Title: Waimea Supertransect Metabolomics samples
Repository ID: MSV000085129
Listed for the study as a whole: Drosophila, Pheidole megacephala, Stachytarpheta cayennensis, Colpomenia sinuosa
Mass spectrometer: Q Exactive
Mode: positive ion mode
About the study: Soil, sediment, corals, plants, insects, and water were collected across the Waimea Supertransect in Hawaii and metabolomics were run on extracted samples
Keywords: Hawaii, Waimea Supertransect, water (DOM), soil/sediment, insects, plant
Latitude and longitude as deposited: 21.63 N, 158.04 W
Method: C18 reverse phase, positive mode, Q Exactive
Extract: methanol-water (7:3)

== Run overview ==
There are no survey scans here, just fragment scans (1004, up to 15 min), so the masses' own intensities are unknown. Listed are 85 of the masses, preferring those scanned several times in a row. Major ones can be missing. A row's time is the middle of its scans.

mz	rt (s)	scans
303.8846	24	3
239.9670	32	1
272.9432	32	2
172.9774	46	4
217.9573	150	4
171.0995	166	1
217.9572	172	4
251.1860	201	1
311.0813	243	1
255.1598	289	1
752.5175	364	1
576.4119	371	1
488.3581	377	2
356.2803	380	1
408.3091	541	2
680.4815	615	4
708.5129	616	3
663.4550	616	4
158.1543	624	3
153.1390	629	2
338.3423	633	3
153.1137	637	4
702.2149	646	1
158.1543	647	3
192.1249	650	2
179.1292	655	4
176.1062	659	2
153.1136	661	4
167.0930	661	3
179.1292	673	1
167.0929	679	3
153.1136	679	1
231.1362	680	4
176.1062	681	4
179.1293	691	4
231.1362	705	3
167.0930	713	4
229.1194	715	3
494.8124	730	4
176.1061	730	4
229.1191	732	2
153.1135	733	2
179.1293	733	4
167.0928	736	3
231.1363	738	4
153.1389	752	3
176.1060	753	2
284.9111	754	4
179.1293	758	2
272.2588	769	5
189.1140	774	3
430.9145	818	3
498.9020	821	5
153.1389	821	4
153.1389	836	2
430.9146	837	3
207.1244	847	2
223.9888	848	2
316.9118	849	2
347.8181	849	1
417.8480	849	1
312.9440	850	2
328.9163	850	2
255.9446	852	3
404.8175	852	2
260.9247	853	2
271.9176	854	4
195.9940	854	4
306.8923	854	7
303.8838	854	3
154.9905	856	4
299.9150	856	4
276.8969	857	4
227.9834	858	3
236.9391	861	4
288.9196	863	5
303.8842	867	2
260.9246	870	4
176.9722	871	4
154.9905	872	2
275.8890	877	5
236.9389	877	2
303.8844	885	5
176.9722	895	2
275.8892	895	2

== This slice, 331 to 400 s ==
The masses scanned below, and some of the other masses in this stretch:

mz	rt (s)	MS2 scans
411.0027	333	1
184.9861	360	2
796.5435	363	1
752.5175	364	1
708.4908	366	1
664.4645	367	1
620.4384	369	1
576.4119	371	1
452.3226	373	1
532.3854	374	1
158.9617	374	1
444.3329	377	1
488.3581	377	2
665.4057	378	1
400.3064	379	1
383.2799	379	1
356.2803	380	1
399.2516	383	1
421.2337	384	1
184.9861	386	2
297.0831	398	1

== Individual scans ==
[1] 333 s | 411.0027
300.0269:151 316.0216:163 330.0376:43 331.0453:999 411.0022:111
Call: Ion formula probably C16H11O11S+. (p = 0.76).
Peaks:
300.0269 C15H8O7+•
331.0453 C16H11O8+ (SO3 lost)
411.0022 precursor

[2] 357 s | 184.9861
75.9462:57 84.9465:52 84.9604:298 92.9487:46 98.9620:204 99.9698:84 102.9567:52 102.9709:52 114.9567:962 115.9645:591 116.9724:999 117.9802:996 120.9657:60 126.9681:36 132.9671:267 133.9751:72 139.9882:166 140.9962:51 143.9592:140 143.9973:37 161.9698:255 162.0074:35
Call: Reads as inorganic or metal-containing ion. (p = 0.80)

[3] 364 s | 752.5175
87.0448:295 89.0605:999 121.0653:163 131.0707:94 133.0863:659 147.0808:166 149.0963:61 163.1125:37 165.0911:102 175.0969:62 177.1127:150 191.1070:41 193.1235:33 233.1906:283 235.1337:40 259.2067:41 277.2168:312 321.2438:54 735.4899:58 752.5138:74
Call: [M+NH4]+ of C38H70O13; best candidate, uncertain: CC(C)(C)CC(C)(C)c1ccc(OCCOCCOCCOCCOCCOCCOCCOCCOCCOCCOCCOCCO)cc1. (p = 0.59). Likely class: Benzene and substituted derivatives.
Peaks:
87.0448 C4H7O2+
89.0605 C4H9O2+
121.0653 C8H9O+
131.0707 C6H11O3+
133.0863 C6H13O3+
147.0808 C10H11O+
149.0963 C10H13O+
165.0911 C10H13O2+
175.0969 C8H15O4+
177.1127 C8H17O4+
191.1070 C12H15O2+
233.1906 C16H25O+
259.2067 C18H27O+
277.2168 C18H29O2+
321.2438 C20H33O3+
735.4899 C38H71O13+ (NH3 lost)
752.5138 precursor
Chance of each structure for C38H70O13 [M+NH4]+:
0.59 CC(C)(C)CC(C)(C)c1ccc(OCCOCCOCCOCCOCCOCCOCCOCCOCCOCCOCCOCCO)cc1
0.08 CCCCCCCCc1ccc(OCCOCCOCCOCCOCCOCCOCCOCCOCCOCCOCCOCCO)cc1
0.33 something else

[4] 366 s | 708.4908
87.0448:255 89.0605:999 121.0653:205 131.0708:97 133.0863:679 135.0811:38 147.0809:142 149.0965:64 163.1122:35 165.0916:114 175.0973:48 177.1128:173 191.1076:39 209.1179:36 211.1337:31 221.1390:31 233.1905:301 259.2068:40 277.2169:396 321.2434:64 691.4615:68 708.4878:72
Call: [M+NH4]+ of C36H66O12; best candidate, uncertain: Octoxynol-11, CC(C)(C)CC(C)(C)c1ccc(OCCOCCOCCOCCOCCOCCOCCOCCOCCOCCOCCO)cc1. (p = 0.58).
Peaks:
87.0448 C4H7O2+
89.0605 C4H9O2+
121.0653 C8H9O+
131.0708 C6H11O3+
133.0863 C6H13O3+
147.0809 C10H11O+
149.0965 C10H13O+
165.0916 C10H13O2+
175.0973 C8H15O4+
177.1128 C8H17O4+
233.1905 C16H25O+
277.2169 C18H29O2+
321.2434 C20H33O3+
708.4878 precursor
Chance of each structure for C36H66O12 [M+NH4]+:
0.58 Octoxynol-11, CC(C)(C)CC(C)(C)c1ccc(OCCOCCOCCOCCOCCOCCOCCOCCOCCOCCOCCO)cc1
0.08 CCCCCCCCc1ccc(OCCOCCOCCOCCOCCOCCOCCOCCOCCOCCOCCO)cc1
0.34 something else

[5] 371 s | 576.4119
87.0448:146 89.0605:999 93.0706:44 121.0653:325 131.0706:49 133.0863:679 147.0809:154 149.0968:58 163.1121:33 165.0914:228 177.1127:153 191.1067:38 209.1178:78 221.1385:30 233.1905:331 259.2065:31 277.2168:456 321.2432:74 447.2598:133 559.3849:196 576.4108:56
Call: [M+NH4]+ of C30H54O9; best candidate, uncertain: Anapoe-X-114, CC(C)(C)CC(C)(C)c1ccc(OCCOCCOCCOCCOCCOCCOCCOCCO)cc1. (p = 0.53).
Peaks:
87.0448 C4H7O2+
89.0605 C4H9O2+
93.0706 C7H9+
121.0653 C8H9O+
131.0706 C6H11O3+
133.0863 C6H13O3+
147.0809 C10H11O+
149.0968 C10H13O+
165.0914 C10H13O2+
177.1127 C8H17O4+
209.1178 C12H17O3+
233.1905 C16H25O+
277.2168 C18H29O2+
447.2598 C22H39O9+
559.3849 C30H55O9+ (NH3 lost)
576.4108 precursor
Chance of each structure for C30H54O9 [M+NH4]+:
0.53 Anapoe-X-114, CC(C)(C)CC(C)(C)c1ccc(OCCOCCOCCOCCOCCOCCOCCOCCO)cc1
0.11 CCCCCCCCc1ccc(OCCOCCOCCOCCOCCOCCOCCOCCO)cc1
0.36 something else

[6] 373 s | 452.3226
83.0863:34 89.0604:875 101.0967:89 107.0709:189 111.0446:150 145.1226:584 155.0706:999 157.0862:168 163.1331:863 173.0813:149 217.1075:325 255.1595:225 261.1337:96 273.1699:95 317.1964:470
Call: [M+NH4]+ of C22H42O8, probably Bis[2-(2-butoxyethoxy)ethyl] hexandioate, CCCCOCCOCCOC(=O)CCCCC(=O)OCCOCCOCCCC. (p = 0.71).
Peaks:
89.0604 C4H9O2+
101.0967 C6H13O+ (piece *CCOCCCC)
107.0709 C4H11O3+
111.0446 C6H7O2+
145.1226 C8H17O2+ (piece *CCOCCOCCCC)
155.0706 C8H11O3+
157.0862 C8H13O3+
163.1331 C8H19O3+ (piece *OCCOCCOCCCC)
173.0813 C8H13O4+
217.1075 C10H17O5+
Chance of each structure for C22H42O8 [M+NH4]+:
0.71 Bis[2-(2-butoxyethoxy)ethyl] hexandioate, CCCCOCCOCCOC(=O)CCCCC(=O)OCCOCCOCCCC
0.03 bis[2-(2-butoxyethoxy)ethyl] 2-propylpropanedioate, CCCCOCCOCCOC(=O)C(CCC)C(=O)OCCOCCOCCCC
0.26 something else

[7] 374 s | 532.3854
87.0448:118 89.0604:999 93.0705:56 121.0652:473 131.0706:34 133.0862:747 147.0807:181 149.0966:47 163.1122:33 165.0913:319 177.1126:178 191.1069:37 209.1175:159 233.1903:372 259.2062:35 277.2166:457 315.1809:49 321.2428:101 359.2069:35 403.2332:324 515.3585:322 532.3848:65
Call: [M+NH4]+ of C28H50O8, probably CC(C)(C)CC(C)(C)c1ccc(OCCOCCOCCOCCOCCOCCOCCO)cc1. (p = 0.74). Likely class: Benzene and substituted derivatives.
Peaks:
87.0448 C4H7O2+
93.0705 C7H9+
121.0652 C8H9O+
147.0807 C10H11O+
149.0966 C10H13O+
165.0913 C10H13O2+
209.1175 C12H17O3+
233.1903 C16H25O+ (piece *CCOc1ccc(C(C)(C)CC(C)(C)C)cc1)
277.2166 C18H29O2+ (piece *CCOCCOc1ccc(C(C)(C)CC(C)(C)C)cc1)
315.1809 C16H27O6+
403.2332 C20H35O8+ (piece *c1ccc(OCCOCCOCCOCCOCCOCCOCCO)cc1)
515.3585 C28H51O8+ (NH3 lost)
532.3848 precursor
Chance of each structure for C28H50O8 [M+NH4]+:
0.74 CC(C)(C)CC(C)(C)c1ccc(OCCOCCOCCOCCOCCOCCOCCO)cc1
0.26 something else

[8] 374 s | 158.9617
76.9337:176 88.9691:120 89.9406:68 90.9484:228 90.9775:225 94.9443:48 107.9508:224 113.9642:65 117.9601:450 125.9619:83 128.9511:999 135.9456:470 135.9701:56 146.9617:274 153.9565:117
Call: Reads as salt cluster ion. (p = 0.80)

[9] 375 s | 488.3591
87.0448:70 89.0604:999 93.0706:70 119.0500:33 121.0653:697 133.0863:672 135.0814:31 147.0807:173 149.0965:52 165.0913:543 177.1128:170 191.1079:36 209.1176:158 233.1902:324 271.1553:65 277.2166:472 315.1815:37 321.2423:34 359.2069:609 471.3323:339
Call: [M+NH4]+ of C26H46O7, probably CC(C)(C)CC(C)(C)c1ccc(OCCOCCOCCOCCOCCOCCO)cc1. (p = 0.78). Likely class: Benzene and substituted derivatives.
Peaks:
87.0448 C4H7O2+
93.0706 C7H9+
121.0653 C8H9O+
147.0807 C10H11O+
149.0965 C10H13O+
165.0913 C10H13O2+
209.1176 C12H17O3+
271.1553 C14H23O5+
359.2069 C18H31O7+ (piece *c1ccc(OCCOCCOCCOCCOCCOCCO)cc1)
471.3323 C26H47O7+ (NH3 lost)
Chance of each structure for C26H46O7 [M+NH4]+:
0.78 CC(C)(C)CC(C)(C)c1ccc(OCCOCCOCCOCCOCCOCCO)cc1
0.22 something else

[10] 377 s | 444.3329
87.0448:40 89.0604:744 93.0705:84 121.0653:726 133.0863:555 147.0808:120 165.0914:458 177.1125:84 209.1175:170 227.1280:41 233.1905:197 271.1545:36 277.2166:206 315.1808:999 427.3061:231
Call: [M+NH4]+ of C24H42O6, probably CC(C)(C)CC(C)(C)c1ccc(OCCOCCOCCOCCOCCO)cc1. (p = 0.77). Likely class: Benzene and substituted derivatives.
Peaks:
87.0448 C4H7O2+
93.0705 C7H9+
121.0653 C8H9O+
147.0808 C10H11O+
165.0914 C10H13O2+
209.1175 C12H17O3+
227.1280 C12H19O4+
233.1905 C16H25O+ (piece *CCOc1ccc(C(C)(C)CC(C)(C)C)cc1)
315.1808 C16H27O6+ (piece *c1ccc(OCCOCCOCCOCCOCCO)cc1)
427.3061 C24H43O6+ (NH3 lost)
Chance of each structure for C24H42O6 [M+NH4]+:
0.77 CC(C)(C)CC(C)(C)c1ccc(OCCOCCOCCOCCOCCO)cc1
0.23 something else

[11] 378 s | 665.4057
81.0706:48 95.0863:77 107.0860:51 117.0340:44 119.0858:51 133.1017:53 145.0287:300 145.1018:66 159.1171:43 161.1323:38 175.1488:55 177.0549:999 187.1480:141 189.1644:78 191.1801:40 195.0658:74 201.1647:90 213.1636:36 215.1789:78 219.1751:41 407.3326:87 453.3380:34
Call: Likely formula C40H56O8 ([M+H]+, ion C40H57O8+). (p = 0.98). Likely class: Prenol lipids.
Peaks:
81.0706 C6H9+
95.0863 C7H11+
107.0860 C8H11+
117.0340 C8H5O+
119.0858 C9H11+
133.1017 C10H13+
145.0287 C9H5O2+
145.1018 C11H13+
159.1171 C12H15+
175.1488 C13H19+
177.0549 C10H9O3+
189.1644 C14H21+
191.1801 C14H23+
195.0658 C10H11O4+
201.1647 C15H21+
219.1751 C15H23O+
407.3326 C29H43O+
Chance of each structure for C40H56O8 [M+H]+:
0.14 3-O-trans-Feruloyleuscaphic acid, COc1cc(C=CC(=O)OC2C(O)CC3(C)C(CCC4(C)C3CC=C3C5C(C(=O)O)(CCC(C)C5(C)O)CCC34C)C2(C)C)ccc1O
0.03 COc1cc(C=CC(=O)OCC2(C)C(O)C(O)CC3(C)C2CCC2(C)C3CC=C3C4CC(C)(C)CCC4(C(=O)O)CCC32C)ccc1O (in silico)
0.83 something else

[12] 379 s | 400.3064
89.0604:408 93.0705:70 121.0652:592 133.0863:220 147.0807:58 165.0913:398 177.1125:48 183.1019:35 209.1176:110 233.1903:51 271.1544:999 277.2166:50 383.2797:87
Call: [M+NH4]+ of C22H38O5, probably Triton X-45(n=4), CC(C)(C)CC(C)(C)c1ccc(OCCOCCOCCOCCO)cc1. (p = 0.79). Likely class: Benzene and substituted derivatives.
Peaks:
93.0705 C7H9+
121.0652 C8H9O+
147.0807 C10H11O+
165.0913 C10H13O2+
209.1176 C12H17O3+
271.1544 C14H23O5+ (piece *c1ccc(OCCOCCOCCOCCO)cc1)
383.2797 C22H39O5+ (NH3 lost)
Chance of each structure for C22H38O5 [M+NH4]+:
0.79 Triton X-45(n=4), CC(C)(C)CC(C)(C)c1ccc(OCCOCCOCCOCCO)cc1
0.21 something else

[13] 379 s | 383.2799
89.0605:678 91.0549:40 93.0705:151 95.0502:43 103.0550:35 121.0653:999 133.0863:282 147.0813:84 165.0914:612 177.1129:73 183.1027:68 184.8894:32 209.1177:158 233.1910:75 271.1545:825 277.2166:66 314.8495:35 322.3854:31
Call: Elutes with scan 12, and together they fit one molecule, C22H38O5, as [M+NH4]+ there and [M+H]+ here. [M+H]+ of C22H38O5, probably Triton X-45(n=4), CC(C)(C)CC(C)(C)c1ccc(OCCOCCOCCOCCO)cc1. (p = 0.76). Likely class: Benzene and substituted derivatives.
Peaks:
93.0705 C7H9+
95.0502 C6H7O+
121.0653 C8H9O+
147.0813 C10H11O+
165.0914 C10H13O2+
183.1027 C10H15O3+
209.1177 C12H17O3+
233.1910 C16H25O+ (piece *CCOc1ccc(C(C)(C)CC(C)(C)C)cc1)
271.1545 C14H23O5+ (piece *c1ccc(OCCOCCOCCOCCO)cc1)
277.2166 C18H29O2+ (piece *CCOCCOc1ccc(C(C)(C)CC(C)(C)C)cc1)
Chance of each structure for C22H38O5 [M+H]+:
0.76 Triton X-45(n=4), CC(C)(C)CC(C)(C)c1ccc(OCCOCCOCCOCCO)cc1
0.24 something else

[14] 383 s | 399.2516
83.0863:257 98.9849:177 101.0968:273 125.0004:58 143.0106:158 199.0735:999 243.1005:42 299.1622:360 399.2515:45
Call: [M+H]+, C18H39O7P, CCCCOCCOP(=O)(OCCOCCCC)OCCOCCCC, Tri(butoxyethyl)phosphate [level 2]. Belongs to Organic phosphoric acids and derivatives.
Peaks:
83.0863 C6H11+
98.9849 H4O4P+
101.0968 C6H13O+ (piece *CCOCCCC)
125.0004 C2H6O4P+
143.0106 C2H8O5P+
199.0735 C6H16O5P+
243.1005 C8H20O6P+
299.1622 C12H28O6P+ (piece *OP(=O)(OCCOCCCC)OCCOCCCC)
399.2515 precursor

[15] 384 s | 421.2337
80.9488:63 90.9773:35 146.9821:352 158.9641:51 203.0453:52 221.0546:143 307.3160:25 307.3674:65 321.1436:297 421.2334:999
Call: Comes out with scan 14, and together they fit one molecule, C18H39O7P, as [M+H]+ there and [M+Na]+ here. So this ion is probably C18H39NaO7P+.

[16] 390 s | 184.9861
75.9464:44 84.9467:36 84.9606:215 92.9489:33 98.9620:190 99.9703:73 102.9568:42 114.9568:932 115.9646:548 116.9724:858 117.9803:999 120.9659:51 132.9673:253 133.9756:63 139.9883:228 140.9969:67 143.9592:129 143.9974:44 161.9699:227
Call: Reads as inorganic or metal-containing ion. (p = 0.80)

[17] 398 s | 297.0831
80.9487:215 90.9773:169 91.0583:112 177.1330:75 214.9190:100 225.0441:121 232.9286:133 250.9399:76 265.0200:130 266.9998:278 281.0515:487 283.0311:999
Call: Likely iron adduct ion: FeC10H25O4S+. (p = 0.68)

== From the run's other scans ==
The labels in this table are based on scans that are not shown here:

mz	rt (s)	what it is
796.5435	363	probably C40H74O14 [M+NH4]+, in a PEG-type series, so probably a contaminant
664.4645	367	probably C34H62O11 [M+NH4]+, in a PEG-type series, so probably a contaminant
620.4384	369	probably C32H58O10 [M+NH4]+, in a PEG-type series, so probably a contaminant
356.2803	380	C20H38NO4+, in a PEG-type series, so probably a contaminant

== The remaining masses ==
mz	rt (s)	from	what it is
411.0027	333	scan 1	tentatively C16H11O11S+
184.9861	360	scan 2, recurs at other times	probably an inorganic or metal-containing ion (perhaps background, or a peak's tail)
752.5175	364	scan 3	tentatively CC(C)(C)CC(C)(C)c1ccc(OCCOCCOCCOCCOCCOCCOCCOCCOCCOCCOCCOCCO)cc1, C38H70O13 [M+NH4]+, usually a lab contaminant
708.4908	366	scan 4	tentatively Octoxynol-11, C36H66O12 [M+NH4]+, usually a lab contaminant
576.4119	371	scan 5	tentatively Anapoe-X-114, C30H54O9 [M+NH4]+, usually a lab contaminant
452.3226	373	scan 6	likely Bis[2-(2-butoxyethoxy)ethyl] hexandioate, C22H42O8 [M+NH4]+, usually a lab contaminant
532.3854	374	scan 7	likely CC(C)(C)CC(C)(C)c1ccc(OCCOCCOCCOCCOCCOCCOCCO)cc1, C28H50O8 [M+NH4]+, usually a lab contaminant
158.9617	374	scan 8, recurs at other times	probably a salt cluster ion (perhaps background, or a peak's tail)
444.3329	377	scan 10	likely CC(C)(C)CC(C)(C)c1ccc(OCCOCCOCCOCCOCCO)cc1, C24H42O6 [M+NH4]+, usually a lab contaminant
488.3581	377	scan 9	likely CC(C)(C)CC(C)(C)c1ccc(OCCOCCOCCOCCOCCOCCO)cc1, C26H46O7 [M+NH4]+, usually a lab contaminant
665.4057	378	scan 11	probably C40H56O8 [M+H]+
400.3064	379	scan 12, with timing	probably [M+NH4]+ of the molecule that gives 383.2799 (likely Triton X-45(n=4)), usually a lab contaminant
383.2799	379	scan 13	likely Triton X-45(n=4), C22H38O5 [M+H]+, usually a lab contaminant
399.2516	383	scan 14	putatively Tri(butoxyethyl)phosphate, C18H39O7P [M+H]+, usually a lab contaminant
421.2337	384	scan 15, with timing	probably [M+Na]+ of the molecule that gives 399.2516 (putatively Tri(butoxyethyl)phosphate), usually a lab contaminant
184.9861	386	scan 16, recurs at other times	probably an inorganic or metal-containing ion (perhaps background, or a peak's tail)
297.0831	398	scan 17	probably an iron adduct ion

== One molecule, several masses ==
- At 379 s, 2 masses probably come from one molecule, likely Triton X-45(n=4) (C22H38O5), usually a lab contaminant: 383.2799 [M+H]+ and 400.3064 [M+NH4]+.
- At 383 s, 2 masses probably come from one molecule, putatively Tri(butoxyethyl)phosphate (C18H39O7P), usually a lab contaminant: 399.2516 [M+H]+ and 421.2337 [M+Na]+.